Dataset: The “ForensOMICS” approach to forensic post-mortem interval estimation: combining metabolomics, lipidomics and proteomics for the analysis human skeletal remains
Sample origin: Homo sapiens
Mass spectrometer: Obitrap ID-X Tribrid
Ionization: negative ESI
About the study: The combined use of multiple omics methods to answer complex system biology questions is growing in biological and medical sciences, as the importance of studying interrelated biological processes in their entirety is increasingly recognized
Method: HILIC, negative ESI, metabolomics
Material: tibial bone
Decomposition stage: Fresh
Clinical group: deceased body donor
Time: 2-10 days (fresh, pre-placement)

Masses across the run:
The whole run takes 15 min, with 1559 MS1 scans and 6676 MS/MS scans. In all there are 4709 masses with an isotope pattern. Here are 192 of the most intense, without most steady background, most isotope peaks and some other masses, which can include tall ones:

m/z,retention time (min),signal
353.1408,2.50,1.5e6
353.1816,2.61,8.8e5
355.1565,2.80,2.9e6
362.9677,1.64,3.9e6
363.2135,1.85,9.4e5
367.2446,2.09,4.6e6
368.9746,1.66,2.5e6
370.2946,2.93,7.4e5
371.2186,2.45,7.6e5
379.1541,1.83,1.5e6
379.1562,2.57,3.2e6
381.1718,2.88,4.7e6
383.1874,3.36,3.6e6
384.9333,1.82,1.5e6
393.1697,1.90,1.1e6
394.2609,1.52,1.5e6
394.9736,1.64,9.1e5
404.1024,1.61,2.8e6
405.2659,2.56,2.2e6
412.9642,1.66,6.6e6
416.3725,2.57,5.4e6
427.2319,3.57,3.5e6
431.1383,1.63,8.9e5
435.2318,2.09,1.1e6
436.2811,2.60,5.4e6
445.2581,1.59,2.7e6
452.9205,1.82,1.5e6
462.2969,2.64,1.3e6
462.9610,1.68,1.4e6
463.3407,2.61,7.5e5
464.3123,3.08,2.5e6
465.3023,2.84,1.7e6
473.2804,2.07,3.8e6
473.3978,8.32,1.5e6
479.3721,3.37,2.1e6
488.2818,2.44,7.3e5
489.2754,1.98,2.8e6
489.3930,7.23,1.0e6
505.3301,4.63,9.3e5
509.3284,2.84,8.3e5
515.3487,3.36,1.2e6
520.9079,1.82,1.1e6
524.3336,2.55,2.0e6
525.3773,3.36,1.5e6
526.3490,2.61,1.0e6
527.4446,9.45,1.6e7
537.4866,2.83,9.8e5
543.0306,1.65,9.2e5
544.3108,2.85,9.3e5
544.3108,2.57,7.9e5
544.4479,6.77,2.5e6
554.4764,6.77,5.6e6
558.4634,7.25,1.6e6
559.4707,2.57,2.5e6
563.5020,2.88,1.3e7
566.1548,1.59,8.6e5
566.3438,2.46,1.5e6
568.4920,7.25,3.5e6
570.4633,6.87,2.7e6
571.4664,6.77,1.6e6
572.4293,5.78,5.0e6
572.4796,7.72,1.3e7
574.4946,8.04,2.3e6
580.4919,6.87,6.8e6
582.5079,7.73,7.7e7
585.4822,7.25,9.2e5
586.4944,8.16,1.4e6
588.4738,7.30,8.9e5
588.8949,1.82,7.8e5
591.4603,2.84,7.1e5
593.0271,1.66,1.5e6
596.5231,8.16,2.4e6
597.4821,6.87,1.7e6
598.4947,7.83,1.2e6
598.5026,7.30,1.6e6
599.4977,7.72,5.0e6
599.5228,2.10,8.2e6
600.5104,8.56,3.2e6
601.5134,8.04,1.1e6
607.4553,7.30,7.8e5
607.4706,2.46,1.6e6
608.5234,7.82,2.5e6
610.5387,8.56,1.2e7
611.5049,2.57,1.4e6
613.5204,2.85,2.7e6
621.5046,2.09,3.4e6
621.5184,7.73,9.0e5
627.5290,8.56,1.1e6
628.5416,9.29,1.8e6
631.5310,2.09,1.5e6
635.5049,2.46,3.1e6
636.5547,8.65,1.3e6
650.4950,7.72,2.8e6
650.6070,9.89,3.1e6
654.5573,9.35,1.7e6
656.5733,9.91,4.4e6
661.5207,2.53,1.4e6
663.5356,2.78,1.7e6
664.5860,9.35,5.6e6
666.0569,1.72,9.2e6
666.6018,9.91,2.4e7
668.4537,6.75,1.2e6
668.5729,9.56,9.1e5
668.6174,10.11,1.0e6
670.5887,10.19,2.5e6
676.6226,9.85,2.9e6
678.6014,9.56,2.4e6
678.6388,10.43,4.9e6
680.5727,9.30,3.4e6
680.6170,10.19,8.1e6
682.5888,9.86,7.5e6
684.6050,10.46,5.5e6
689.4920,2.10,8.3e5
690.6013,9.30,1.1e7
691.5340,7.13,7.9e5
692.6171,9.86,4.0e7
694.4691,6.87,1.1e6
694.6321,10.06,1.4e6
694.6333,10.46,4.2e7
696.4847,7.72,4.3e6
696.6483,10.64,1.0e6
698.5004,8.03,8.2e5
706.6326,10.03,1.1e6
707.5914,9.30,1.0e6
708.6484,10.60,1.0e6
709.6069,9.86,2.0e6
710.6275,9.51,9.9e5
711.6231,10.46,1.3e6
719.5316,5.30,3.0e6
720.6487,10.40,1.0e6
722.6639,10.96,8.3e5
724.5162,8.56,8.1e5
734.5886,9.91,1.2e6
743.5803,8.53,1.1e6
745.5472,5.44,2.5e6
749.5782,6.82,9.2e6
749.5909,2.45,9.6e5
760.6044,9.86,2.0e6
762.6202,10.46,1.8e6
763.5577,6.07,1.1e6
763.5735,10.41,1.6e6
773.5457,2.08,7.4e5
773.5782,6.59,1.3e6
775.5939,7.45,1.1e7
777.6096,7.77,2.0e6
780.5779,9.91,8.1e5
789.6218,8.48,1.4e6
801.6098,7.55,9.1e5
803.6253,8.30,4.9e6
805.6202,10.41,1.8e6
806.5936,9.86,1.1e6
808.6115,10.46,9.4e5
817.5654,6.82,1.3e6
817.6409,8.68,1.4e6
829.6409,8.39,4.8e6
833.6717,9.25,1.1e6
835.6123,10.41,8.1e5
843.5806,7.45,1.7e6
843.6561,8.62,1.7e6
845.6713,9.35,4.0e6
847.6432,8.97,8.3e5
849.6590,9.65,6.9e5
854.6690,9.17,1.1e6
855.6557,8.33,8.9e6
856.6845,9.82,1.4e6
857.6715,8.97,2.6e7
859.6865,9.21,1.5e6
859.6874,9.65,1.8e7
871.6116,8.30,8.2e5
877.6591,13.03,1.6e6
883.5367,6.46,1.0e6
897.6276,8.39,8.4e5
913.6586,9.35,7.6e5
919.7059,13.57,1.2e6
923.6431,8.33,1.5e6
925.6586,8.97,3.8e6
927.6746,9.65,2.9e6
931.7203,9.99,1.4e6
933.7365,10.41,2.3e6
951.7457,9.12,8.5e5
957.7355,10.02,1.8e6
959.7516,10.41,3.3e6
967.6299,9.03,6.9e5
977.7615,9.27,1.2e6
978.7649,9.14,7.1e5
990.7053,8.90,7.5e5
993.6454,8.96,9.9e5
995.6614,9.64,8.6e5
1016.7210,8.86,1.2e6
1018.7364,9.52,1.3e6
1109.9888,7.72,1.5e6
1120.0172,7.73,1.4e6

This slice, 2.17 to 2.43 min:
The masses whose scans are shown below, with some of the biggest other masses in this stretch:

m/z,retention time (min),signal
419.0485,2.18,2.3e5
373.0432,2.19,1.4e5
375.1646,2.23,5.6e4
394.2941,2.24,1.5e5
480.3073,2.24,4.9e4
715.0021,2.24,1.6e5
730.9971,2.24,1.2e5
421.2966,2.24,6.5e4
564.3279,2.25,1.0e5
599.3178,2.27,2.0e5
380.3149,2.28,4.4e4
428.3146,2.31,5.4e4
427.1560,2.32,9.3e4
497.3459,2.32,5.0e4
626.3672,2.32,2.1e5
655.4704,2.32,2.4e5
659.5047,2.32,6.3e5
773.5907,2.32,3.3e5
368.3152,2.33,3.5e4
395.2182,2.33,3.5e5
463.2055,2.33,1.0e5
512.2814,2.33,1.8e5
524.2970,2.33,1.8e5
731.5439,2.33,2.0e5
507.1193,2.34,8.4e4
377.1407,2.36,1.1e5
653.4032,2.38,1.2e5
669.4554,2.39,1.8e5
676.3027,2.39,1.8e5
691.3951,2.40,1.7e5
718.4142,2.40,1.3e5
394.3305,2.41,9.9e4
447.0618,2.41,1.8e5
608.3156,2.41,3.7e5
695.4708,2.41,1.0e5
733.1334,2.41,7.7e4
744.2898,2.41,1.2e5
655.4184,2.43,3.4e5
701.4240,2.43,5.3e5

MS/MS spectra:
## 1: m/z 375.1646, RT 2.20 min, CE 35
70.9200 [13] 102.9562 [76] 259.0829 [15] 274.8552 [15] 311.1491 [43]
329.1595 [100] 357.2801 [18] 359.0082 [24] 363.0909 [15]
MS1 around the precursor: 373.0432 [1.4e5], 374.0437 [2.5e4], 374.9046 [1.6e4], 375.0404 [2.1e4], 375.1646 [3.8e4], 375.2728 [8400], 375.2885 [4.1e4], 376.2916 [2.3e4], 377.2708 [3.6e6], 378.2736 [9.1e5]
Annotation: Tentative composition C17H27O9-. A better scan would help confirm this. The spectrum may be mixed.

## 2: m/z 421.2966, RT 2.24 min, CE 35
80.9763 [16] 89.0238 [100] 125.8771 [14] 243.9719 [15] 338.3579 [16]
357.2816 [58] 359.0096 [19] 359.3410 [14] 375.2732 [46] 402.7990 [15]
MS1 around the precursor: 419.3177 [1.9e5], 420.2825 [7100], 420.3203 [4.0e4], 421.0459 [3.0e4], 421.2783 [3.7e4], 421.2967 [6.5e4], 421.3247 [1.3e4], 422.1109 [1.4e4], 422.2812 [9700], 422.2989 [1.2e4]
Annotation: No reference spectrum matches. Formula: undetermined. Losses from the precursor: CH2O2 + H2O to 357.2816. The spectrum may be mixed.

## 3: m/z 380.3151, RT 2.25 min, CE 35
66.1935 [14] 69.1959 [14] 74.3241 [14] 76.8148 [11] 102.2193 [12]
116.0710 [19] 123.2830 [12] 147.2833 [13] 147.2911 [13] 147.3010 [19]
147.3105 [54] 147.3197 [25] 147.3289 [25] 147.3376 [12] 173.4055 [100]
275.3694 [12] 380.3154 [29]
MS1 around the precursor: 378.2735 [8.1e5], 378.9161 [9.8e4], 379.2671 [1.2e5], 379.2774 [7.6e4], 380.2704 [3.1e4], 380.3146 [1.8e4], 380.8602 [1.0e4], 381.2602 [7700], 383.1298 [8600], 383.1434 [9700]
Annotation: Composition C23H42NO3-; not identified further. A better scan would help confirm this. Much of the strong signal is not assigned to this ion. The spectrum may be mixed.

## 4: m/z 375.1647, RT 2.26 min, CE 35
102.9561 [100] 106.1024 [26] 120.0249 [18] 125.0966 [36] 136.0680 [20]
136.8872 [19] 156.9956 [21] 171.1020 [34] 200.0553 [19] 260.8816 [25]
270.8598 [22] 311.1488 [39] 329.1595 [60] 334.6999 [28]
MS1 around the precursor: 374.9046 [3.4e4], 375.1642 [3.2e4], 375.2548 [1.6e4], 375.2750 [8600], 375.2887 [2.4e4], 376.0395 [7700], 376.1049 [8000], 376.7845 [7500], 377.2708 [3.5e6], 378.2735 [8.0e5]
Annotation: Tentative composition C17H27O9-. A better scan would help confirm this. Much of the strong signal is not assigned to this ion. The spectrum may be mixed.

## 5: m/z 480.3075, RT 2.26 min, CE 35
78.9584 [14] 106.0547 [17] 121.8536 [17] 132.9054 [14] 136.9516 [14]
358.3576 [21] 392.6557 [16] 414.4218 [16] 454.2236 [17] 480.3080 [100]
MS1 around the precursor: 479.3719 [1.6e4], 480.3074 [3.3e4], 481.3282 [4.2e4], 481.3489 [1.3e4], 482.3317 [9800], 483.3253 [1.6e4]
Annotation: Composition C23H47NO7P-; not identified further. A better scan would help confirm this.

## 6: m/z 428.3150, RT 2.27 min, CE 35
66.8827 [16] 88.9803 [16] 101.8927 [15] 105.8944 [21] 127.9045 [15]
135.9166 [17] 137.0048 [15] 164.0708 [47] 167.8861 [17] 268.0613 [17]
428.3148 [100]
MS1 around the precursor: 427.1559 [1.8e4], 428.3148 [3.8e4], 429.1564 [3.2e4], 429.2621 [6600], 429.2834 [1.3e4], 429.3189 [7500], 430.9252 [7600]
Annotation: Composition C27H42NO3-; not identified further. A better scan would help confirm this. Much of the strong signal is not assigned to this ion.

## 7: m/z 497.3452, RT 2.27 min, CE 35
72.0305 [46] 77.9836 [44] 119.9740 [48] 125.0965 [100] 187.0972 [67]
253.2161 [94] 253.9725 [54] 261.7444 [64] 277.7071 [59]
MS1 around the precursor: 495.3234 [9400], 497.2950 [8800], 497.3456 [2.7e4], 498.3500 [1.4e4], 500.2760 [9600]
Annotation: Composition C28H49O7-; not identified further. A better scan would help confirm this. Much of the strong signal is not assigned to this ion.

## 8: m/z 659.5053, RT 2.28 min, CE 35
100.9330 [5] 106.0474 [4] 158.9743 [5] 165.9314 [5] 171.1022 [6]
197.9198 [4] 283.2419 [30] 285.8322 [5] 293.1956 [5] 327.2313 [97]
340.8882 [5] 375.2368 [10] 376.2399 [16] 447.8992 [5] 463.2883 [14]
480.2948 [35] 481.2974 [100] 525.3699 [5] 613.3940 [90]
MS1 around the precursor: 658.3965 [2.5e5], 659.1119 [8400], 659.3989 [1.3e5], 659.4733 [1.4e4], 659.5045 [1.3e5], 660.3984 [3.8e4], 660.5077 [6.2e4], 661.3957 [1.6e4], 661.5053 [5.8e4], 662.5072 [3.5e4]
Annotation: Tentative composition C36H72N2O6P-. A better scan would help confirm this. Much of the strong signal is not assigned to this ion. The spectrum may be mixed.

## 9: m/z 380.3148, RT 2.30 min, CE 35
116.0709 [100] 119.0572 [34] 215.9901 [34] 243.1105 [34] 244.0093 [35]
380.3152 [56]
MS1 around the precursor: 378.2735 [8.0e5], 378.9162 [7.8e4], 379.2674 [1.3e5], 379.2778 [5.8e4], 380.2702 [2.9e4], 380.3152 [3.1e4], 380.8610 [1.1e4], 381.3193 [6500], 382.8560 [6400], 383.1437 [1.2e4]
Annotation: Likely formula C23H43NO3 ([M-H]-, ion C23H42NO3-). A better scan would help confirm this. The spectrum may be mixed.
Annotated peaks: m/z 116.0709 C5H10NO2-; m/z 380.3152 C23H42NO3- (precursor)

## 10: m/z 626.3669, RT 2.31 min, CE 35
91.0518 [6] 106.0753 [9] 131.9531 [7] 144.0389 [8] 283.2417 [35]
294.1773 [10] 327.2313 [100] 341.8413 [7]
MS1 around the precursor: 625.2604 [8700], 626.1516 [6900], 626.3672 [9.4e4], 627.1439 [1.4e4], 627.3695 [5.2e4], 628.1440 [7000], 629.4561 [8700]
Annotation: Tentative composition C29H57NO11P-. Another ion of the same compound would help confirm this.
Annotated peaks: m/z 283.2417 C21H31-

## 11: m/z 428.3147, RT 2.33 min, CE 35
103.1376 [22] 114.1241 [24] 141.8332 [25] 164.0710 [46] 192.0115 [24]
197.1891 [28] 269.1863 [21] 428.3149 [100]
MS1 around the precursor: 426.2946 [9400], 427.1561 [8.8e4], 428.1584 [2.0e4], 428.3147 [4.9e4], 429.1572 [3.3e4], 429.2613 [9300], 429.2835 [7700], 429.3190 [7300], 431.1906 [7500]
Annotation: Composition C27H42NO3-; not identified further. A better scan would help confirm this.

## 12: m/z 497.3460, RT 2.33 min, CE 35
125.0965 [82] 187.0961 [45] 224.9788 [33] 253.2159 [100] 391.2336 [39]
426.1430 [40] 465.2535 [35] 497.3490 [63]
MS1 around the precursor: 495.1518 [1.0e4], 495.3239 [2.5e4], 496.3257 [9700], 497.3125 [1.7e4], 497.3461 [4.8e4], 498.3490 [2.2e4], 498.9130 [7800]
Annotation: Tentative composition C28H49O7-.
Annotated peaks: m/z 125.0965 C8H13O-; m/z 187.0961 C9H15O4-; m/z 253.2159 C16H29O2-; m/z 497.3490 C28H49O7- (precursor)

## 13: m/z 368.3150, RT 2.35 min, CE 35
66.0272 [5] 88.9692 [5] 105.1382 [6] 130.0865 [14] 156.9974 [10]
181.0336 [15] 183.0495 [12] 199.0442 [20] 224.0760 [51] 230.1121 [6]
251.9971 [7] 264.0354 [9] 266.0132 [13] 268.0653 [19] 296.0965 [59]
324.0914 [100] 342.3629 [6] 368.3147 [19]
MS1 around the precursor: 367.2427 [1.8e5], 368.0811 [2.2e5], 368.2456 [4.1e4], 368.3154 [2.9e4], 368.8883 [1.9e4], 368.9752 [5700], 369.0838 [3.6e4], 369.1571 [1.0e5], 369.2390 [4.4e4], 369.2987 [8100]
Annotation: Composition C22H42NO3-; not identified further. A better scan would help confirm this. Much of the strong signal is not assigned to this ion. The spectrum may be mixed.

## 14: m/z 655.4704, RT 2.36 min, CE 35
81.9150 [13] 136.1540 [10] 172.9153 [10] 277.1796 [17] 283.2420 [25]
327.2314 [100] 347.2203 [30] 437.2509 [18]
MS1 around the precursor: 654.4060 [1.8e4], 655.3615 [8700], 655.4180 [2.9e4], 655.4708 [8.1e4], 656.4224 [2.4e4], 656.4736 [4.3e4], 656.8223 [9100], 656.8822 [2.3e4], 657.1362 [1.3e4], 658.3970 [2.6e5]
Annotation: Tentative composition C42H64NaO4-. Another ion of the same compound would help confirm this.

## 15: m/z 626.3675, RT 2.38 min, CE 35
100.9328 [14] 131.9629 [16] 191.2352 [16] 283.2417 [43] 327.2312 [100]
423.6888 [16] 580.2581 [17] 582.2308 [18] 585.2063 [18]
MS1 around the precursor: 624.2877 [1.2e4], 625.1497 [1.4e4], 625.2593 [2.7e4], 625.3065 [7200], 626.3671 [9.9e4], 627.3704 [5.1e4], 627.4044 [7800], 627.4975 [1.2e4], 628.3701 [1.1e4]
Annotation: Tentative composition C29H57NO11P-. Another ion of the same compound would help confirm this.
Annotated peaks: m/z 283.2417 C21H31-

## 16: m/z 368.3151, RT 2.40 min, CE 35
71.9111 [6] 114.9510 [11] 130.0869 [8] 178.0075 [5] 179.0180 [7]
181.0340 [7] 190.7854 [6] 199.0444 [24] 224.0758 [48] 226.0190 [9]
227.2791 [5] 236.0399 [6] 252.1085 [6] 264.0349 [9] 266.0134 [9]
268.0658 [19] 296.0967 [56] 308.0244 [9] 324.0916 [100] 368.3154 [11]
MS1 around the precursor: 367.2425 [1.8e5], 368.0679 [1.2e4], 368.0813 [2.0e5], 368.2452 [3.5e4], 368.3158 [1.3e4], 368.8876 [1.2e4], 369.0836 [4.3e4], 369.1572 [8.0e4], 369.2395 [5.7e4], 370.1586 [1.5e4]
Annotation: Composition C22H42NO3-; not identified further. A better scan would help confirm this. Much of the strong signal is not assigned to this ion. The spectrum may be mixed.

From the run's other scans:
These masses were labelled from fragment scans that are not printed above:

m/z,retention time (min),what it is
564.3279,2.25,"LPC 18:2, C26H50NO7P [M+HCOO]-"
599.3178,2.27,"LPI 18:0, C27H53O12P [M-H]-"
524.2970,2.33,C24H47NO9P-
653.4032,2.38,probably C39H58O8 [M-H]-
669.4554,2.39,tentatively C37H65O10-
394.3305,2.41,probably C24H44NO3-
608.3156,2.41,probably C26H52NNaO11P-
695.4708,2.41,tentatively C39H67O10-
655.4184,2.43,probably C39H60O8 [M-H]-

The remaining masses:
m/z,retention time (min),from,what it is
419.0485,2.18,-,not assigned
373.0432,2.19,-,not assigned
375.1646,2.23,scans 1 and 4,tentatively C17H27O9- (the spectrum may be mixed)
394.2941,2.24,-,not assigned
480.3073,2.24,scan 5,probably C23H47NO7P-
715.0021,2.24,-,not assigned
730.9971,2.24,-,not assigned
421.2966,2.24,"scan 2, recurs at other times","not assigned (perhaps background, or a peak's tail)"
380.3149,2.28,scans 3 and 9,probably C23H43NO3 [M-H]- (the spectrum may be mixed)
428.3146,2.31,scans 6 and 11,probably C27H42NO3- (the spectrum may be mixed)
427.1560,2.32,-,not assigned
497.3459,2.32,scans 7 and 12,probably C28H49O7- (the spectrum may be mixed)
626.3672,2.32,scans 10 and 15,tentatively C29H57NO11P-
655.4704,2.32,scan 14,tentatively C42H64NaO4-
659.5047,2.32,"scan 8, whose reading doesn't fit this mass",not assigned
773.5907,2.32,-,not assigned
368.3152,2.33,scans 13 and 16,probably C22H42NO3- (the spectrum may be mixed)
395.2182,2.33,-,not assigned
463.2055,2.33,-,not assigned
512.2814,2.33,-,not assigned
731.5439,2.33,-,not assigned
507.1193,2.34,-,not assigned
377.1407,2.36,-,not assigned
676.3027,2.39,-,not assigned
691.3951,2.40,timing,probably [M+Cl]- of the molecule that gives 655.4184 (C39H60O8)
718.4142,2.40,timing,probably [M+NO3]- of the molecule that gives 655.4184 (C39H60O8)
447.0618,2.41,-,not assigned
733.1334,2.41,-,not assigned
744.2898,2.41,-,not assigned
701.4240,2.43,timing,probably [M+HCOO]- of the molecule that gives 655.4184 (C39H60O8)

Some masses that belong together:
- At 2.43 min, 4 masses probably come from one molecule, C39H60O8: 655.4184 [M-H]-, 701.4240 [M+HCOO]-, 691.3951 [M+Cl]- and 718.4142 [M+NO3]-.